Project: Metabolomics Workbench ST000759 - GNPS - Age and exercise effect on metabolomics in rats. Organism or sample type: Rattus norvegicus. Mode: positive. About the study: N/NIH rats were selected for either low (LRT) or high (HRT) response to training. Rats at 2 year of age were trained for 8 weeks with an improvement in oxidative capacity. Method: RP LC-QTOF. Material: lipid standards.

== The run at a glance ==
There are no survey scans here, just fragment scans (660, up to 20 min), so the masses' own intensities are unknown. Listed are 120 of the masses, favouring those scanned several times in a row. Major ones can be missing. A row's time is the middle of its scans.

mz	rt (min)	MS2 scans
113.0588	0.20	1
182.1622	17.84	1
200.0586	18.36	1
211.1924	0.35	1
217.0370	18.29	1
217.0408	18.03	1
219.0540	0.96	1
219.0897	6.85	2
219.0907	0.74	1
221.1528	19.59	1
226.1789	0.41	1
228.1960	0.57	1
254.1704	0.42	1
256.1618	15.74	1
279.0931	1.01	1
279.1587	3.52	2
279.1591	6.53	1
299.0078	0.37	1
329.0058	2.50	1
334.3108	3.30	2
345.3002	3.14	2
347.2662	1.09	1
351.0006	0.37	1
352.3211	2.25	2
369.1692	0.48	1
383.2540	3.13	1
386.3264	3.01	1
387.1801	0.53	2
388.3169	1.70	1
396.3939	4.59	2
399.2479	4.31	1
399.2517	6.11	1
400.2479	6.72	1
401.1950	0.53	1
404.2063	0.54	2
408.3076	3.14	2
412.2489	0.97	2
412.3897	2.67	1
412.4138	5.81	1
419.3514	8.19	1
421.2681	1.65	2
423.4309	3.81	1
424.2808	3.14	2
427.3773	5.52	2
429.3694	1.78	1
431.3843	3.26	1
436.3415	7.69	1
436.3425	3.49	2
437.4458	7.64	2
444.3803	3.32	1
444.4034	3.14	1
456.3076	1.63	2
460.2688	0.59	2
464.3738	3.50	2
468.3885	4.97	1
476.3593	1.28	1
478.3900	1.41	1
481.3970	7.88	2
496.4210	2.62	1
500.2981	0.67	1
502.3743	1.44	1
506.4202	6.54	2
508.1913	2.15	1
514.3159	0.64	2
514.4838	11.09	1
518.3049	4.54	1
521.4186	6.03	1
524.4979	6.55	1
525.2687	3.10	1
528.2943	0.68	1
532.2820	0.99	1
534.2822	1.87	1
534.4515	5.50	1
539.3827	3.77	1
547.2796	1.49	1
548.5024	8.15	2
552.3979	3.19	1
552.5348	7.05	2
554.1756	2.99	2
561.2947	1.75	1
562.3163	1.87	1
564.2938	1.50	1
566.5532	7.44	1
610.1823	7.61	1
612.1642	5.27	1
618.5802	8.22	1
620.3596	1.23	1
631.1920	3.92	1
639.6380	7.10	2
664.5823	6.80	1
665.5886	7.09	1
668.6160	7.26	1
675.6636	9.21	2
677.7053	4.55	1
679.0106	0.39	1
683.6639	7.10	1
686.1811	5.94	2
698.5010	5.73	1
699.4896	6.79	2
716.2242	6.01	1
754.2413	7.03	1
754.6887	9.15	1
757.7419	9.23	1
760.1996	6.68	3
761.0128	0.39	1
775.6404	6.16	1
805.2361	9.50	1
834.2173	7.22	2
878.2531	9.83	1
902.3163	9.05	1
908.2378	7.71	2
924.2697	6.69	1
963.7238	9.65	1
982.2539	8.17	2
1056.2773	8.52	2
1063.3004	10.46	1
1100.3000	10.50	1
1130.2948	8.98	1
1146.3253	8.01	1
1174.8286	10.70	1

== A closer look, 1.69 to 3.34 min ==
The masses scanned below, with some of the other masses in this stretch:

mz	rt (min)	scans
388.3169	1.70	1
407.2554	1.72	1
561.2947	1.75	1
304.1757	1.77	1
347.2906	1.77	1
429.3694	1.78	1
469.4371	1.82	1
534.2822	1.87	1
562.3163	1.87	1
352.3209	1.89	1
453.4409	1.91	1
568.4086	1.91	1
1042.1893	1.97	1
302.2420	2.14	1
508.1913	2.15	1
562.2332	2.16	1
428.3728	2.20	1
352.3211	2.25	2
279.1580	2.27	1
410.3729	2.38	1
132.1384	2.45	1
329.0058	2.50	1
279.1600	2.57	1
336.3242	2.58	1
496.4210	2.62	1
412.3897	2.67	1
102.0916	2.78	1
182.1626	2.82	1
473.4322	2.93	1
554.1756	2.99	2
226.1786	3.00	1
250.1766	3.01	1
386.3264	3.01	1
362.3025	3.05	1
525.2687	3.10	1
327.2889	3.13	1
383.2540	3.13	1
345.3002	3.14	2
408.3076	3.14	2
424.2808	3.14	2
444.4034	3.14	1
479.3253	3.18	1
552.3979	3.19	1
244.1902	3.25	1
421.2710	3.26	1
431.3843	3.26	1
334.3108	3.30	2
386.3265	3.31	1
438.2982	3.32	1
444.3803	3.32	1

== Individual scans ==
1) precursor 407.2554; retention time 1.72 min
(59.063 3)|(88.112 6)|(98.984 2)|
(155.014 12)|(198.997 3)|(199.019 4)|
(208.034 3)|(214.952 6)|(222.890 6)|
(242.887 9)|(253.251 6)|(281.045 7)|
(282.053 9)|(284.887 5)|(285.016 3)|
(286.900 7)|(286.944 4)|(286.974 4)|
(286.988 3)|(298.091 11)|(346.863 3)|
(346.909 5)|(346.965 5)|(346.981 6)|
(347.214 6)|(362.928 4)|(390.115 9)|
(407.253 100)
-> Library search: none. Formula: undetermined. Fragments with one fitting formula: 88.112 C5H14N+.

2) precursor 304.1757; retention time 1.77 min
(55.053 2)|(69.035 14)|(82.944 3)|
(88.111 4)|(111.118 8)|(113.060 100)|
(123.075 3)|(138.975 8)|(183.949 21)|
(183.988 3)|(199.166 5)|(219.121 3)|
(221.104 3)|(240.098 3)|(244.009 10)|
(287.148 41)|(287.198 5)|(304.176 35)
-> Likely C=C(C)C(=O)OCCOCCOCCOC(=O)C(=C)C (C14H22O6, [M+NH4]+). Likely class: Carboxylic acids and derivatives.
Possible structures for C14H22O6 [M+NH4]+ (probability): C=C(C)C(=O)OCCOCCOCCOC(=O)C(=C)C (0.76); other (0.24)
Fragment ions: 304.176 precursor; 287.148 C14H23O6+ loss of NH3; 113.060 C6H9O2+; 111.118 C8H15+; 69.035 C4H5O+

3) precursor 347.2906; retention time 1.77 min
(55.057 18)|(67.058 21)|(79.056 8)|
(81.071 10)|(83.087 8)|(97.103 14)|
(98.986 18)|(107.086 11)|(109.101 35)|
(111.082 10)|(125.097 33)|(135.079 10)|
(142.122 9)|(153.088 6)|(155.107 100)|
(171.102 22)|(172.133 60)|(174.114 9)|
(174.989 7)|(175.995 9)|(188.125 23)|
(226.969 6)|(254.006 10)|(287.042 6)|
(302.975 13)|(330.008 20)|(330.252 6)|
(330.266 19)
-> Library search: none. Tentative formulas, best first: C18H39N2O4+ 0.63. Assuming C18H39N2O4+: assigned ions: 330.266 C18H36NO4+, 174.114 C8H16NO3+, 172.133 C9H18NO2+, 171.102 C9H15O3+, 155.107 C9H15O2+, 153.088 C4H13N2O4+, 142.122 C8H16NO+, 135.079 C9H11O+, 125.097 C8H13O+, 111.082 C7H11O+, 109.101 C8H13+, 107.086 C8H11+, 83.087 C6H11+, 81.071 C6H9+, 79.056 C6H7+. Losses from the precursor: NH3 to 330.266.

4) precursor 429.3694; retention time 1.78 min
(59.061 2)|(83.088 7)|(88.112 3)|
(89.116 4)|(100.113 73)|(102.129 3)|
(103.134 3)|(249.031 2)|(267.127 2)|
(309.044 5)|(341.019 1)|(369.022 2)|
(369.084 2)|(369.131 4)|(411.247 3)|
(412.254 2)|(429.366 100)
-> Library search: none. Tentative formulas, best first: C24H49N2O4+ 0.13. Fragments with one fitting formula: 100.113 C6H14N+.

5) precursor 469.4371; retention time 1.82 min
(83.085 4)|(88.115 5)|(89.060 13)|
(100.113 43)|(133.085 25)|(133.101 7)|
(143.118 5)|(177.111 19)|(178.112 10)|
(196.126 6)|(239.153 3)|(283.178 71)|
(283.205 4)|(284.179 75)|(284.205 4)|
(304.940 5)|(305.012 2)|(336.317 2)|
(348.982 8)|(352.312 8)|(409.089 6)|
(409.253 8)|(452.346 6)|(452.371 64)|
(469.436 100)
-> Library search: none. Formula: undetermined. Fragments with one fitting formula: 100.113 C6H14N+, 89.060 C4H9O2+, 83.085 C6H11+. Possible markers: 89.060 (polyethylene glycol unit).

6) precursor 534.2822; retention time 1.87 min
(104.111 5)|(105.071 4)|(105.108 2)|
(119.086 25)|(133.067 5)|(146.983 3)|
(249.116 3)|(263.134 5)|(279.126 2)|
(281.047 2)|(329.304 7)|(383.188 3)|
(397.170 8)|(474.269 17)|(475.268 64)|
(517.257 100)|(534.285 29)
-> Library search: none. Formula: undetermined. Losses from the precursor: NH3 to 517.257.

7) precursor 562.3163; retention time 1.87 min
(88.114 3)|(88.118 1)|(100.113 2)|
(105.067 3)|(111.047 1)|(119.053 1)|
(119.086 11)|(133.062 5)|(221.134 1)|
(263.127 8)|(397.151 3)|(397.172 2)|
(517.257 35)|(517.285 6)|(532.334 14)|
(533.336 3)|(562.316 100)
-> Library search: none. Formula: undetermined. Losses from the precursor: C2H7N to 517.257. Fragments with one fitting formula: 100.113 C6H14N+, 88.114 C5H14N+.

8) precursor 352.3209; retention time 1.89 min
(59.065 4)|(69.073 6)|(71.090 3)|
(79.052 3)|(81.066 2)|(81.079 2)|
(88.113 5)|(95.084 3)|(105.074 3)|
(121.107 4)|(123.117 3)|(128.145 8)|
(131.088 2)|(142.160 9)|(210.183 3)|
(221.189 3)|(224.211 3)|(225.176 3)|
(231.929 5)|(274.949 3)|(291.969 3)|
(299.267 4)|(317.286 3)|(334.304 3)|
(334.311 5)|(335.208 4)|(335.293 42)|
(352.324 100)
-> Best ion formula, uncertain: C22H42NO2+.
Fragment ions: 352.324 precursor; 335.293 C22H39O2+ loss of NH3; 334.311 C22H40NO+ loss of H2O; 317.286 C22H37O+ loss of H2O + NH3; 221.189 C15H25O+; 142.160 C9H20N+; 128.145 C8H18N+; 123.117 C9H15+; 88.113 C5H14N+

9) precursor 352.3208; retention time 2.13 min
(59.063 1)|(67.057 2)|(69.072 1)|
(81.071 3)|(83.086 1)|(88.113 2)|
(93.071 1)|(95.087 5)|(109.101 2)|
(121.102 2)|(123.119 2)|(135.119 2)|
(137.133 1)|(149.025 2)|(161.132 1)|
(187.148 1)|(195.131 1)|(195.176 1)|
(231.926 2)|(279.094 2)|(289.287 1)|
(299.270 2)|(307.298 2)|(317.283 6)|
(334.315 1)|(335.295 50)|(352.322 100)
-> Composition C22H42NO2+; not identified further.
Fragment ions: 352.322 precursor; 335.295 C22H39O2+ loss of NH3; 317.283 C22H37O+ loss of H2O + NH3; 307.298 C21H39O+ loss of CH3NO; 123.119 C9H15+; 109.101 C8H13+; 95.087 C7H11+; 88.113 C5H14N+; 81.071 C6H9+

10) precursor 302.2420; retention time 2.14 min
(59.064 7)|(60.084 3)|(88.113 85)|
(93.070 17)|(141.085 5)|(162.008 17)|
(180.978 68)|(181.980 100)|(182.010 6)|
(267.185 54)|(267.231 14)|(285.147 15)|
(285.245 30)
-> Best ion formula, uncertain: C18H33NNaO+. Another ion of the same compound would help confirm this.

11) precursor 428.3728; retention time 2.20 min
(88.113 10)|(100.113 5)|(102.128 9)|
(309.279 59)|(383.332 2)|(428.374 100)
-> Ion C25H50NO4+, likely [M]+ of C25H50NO4; structure open.
Possible structures for C25H50NO4 [M]+ (probability): CCCCCCCCCCCCCCCC(CC(=O)OCC[N+](C)(C)C)OC(C)=O (in silico) (0.14); CCCCCCCCC=CCCCCCCCC(=O)OCC[N+](C)(CCO)CCO (0.05); other (0.81)
Fragment ions: 428.374 precursor; 309.279 C20H37O2+; 102.128 C6H16N+; 100.113 C6H14N+; 88.113 C5H14N+

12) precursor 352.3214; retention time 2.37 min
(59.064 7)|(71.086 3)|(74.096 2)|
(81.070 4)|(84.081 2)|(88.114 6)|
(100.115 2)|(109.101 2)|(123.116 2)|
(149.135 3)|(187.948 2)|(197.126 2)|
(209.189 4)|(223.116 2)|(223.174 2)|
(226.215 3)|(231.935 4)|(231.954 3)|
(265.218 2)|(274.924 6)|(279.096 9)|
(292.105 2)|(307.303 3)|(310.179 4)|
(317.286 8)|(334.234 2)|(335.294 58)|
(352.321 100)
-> Best ion formula, uncertain: C22H42NO2+.
Fragment ions: 352.321 precursor; 335.294 C22H39O2+ loss of NH3; 317.286 C22H37O+ loss of H2O + NH3; 307.303 C21H39O+ loss of CH3NO; 226.215 C14H28NO+; 209.189 C14H25O+; 109.101 C8H13+; 88.114 C5H14N+; 81.070 C6H9+; 71.086 C5H11+

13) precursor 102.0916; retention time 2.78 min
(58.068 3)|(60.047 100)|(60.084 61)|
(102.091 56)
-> Best ion formula, uncertain: C5H12NO+.

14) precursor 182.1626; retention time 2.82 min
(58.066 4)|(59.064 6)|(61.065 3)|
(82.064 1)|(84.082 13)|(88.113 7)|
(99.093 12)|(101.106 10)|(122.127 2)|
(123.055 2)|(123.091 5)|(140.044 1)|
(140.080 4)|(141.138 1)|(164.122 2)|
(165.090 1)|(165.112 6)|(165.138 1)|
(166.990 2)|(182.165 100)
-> Best ion formula, uncertain: C10H20N3+.
Fragment ions: 182.165 precursor; 165.138 C10H17N2+ loss of NH3; 141.138 C8H17N2+ loss of C2H3N; 123.091 C7H11N2+ loss of C3H9N; 101.106 C5H13N2+ loss of C5H7N; 99.093 C5H11N2+ loss of C5H9N; 88.113 C5H14N+ loss of C5H6N2; 84.082 C5H10N+ loss of C5H10N2; 82.064 C5H8N+; 58.066 C3H8N+

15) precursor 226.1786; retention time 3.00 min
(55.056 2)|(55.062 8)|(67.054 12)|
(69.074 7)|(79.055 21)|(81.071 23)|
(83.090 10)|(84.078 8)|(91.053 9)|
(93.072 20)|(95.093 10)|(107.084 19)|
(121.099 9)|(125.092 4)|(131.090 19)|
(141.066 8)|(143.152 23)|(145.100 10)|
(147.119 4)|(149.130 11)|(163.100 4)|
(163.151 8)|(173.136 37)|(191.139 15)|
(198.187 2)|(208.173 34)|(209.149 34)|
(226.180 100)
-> Best ion formula, uncertain: C13H24NO2+.

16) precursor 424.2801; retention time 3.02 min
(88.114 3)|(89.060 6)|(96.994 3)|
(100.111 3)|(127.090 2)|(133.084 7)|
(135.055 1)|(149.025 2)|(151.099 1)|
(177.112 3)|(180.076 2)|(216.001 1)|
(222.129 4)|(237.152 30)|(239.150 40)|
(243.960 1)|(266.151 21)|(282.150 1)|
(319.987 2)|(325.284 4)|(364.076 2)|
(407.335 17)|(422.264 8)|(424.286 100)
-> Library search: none. Formula: undetermined. Fragments with one fitting formula: 100.111 C6H14N+, 89.060 C4H9O2+, 88.114 C5H14N+.

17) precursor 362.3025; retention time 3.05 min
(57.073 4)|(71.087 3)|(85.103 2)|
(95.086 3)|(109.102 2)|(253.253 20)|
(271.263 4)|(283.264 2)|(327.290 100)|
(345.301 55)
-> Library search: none. Tentative formulas, best first: C23H40NO2+ 0.52. The first would be C23H39NO2 as [M+H]+.

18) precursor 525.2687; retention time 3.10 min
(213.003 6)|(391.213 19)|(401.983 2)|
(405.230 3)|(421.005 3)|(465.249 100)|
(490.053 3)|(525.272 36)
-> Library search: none. Tentative formulas, best first: C27H41O10+ 0.31. Losses from the precursor: C2H4O2 to 465.249.

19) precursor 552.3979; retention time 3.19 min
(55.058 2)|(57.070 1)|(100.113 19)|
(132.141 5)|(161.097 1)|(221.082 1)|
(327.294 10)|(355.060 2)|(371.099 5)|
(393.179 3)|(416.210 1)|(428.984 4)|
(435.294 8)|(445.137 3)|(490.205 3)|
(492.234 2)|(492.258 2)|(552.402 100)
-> Best ion formula, uncertain: C28H59NO7P+. Another ion of the same compound would help confirm this.

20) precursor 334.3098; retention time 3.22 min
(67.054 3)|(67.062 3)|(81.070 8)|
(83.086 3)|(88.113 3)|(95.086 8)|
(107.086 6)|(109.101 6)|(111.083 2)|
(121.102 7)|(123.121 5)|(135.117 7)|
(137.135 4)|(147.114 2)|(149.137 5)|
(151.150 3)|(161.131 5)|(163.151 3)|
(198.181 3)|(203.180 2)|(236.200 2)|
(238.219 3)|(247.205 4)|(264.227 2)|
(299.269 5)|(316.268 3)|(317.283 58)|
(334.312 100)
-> Composition C22H40NO+; not identified further.
Fragment ions: 334.312 precursor; 317.283 C22H37O+ loss of NH3; 247.205 C17H27O+ loss of C5H13N; 238.219 C15H28NO+ loss of C7H12; 236.200 C15H26NO+ loss of C7H14; 161.131 C12H17+; 151.150 C11H19+; 135.117 C10H15+; 121.102 C9H13+; 109.101 C8H13+; 107.086 C8H11+; 95.086 C7H11+; 88.113 C5H14N+; 83.086 C6H11+; 81.070 C6H9+; 67.054 C5H7+

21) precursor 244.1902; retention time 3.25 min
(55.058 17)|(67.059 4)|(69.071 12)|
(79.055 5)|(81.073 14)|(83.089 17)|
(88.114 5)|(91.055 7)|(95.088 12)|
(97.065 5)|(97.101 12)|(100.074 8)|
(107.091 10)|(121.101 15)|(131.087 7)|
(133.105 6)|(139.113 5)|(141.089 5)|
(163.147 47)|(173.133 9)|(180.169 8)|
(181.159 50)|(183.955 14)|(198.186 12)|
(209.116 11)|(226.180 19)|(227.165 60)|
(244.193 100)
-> Composition C13H26NO3+; not identified further.
Fragment ions: 244.193 precursor; 227.165 C13H23O3+ loss of NH3; 226.180 C13H24NO2+ loss of H2O; 198.186 C12H24NO+ loss of CH2O2; 181.159 C12H21O+ loss of CH5NO2; 173.133 C13H17+; 163.147 C12H19+; 141.089 C8H13O2+; 139.113 C9H15O+; 131.087 C10H11+; 121.101 C9H13+; 97.101 C7H13+; 97.065 C6H9O+; 91.055 C7H7+; 88.114 C5H14N+; 79.055 C6H7+; 69.071 C5H9+

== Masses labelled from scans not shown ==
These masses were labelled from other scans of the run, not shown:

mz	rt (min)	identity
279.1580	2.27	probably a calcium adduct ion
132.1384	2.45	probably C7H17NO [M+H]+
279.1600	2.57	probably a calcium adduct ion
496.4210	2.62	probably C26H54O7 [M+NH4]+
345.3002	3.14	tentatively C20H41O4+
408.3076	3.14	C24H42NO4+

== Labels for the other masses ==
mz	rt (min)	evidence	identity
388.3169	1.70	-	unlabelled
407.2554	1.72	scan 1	unlabelled
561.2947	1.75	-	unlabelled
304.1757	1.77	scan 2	likely C=C(C)C(=O)OCCOCCOCCOC(=O)C(=C)C, C14H22O6 [M+NH4]+, usually a lab contaminant
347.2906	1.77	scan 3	unlabelled
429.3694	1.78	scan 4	unlabelled
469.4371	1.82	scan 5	unlabelled
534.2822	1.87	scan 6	unlabelled
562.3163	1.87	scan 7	unlabelled
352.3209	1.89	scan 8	tentatively C22H42NO2+
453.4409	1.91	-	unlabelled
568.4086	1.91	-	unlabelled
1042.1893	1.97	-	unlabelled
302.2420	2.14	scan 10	tentatively C18H33NNaO+
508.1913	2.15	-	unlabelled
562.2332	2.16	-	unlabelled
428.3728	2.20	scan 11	probably C25H50NO4 [M]+
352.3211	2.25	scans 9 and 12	C22H42NO2+
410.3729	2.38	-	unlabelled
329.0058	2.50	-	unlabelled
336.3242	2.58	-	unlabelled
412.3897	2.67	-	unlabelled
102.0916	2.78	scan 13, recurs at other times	tentatively C5H12NO+ (perhaps background, or a peak's tail)
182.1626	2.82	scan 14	tentatively C10H20N3+
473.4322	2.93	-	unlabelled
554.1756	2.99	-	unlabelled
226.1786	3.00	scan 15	tentatively C13H24NO2+
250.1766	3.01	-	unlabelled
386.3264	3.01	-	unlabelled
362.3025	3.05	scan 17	unlabelled
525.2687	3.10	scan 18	unlabelled
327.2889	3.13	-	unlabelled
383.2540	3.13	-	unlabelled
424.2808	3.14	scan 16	unlabelled
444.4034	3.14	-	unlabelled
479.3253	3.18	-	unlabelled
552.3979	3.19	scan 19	tentatively C28H59NO7P+
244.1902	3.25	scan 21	C13H26NO3+
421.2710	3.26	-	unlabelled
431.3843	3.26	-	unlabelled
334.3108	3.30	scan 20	C22H40NO+
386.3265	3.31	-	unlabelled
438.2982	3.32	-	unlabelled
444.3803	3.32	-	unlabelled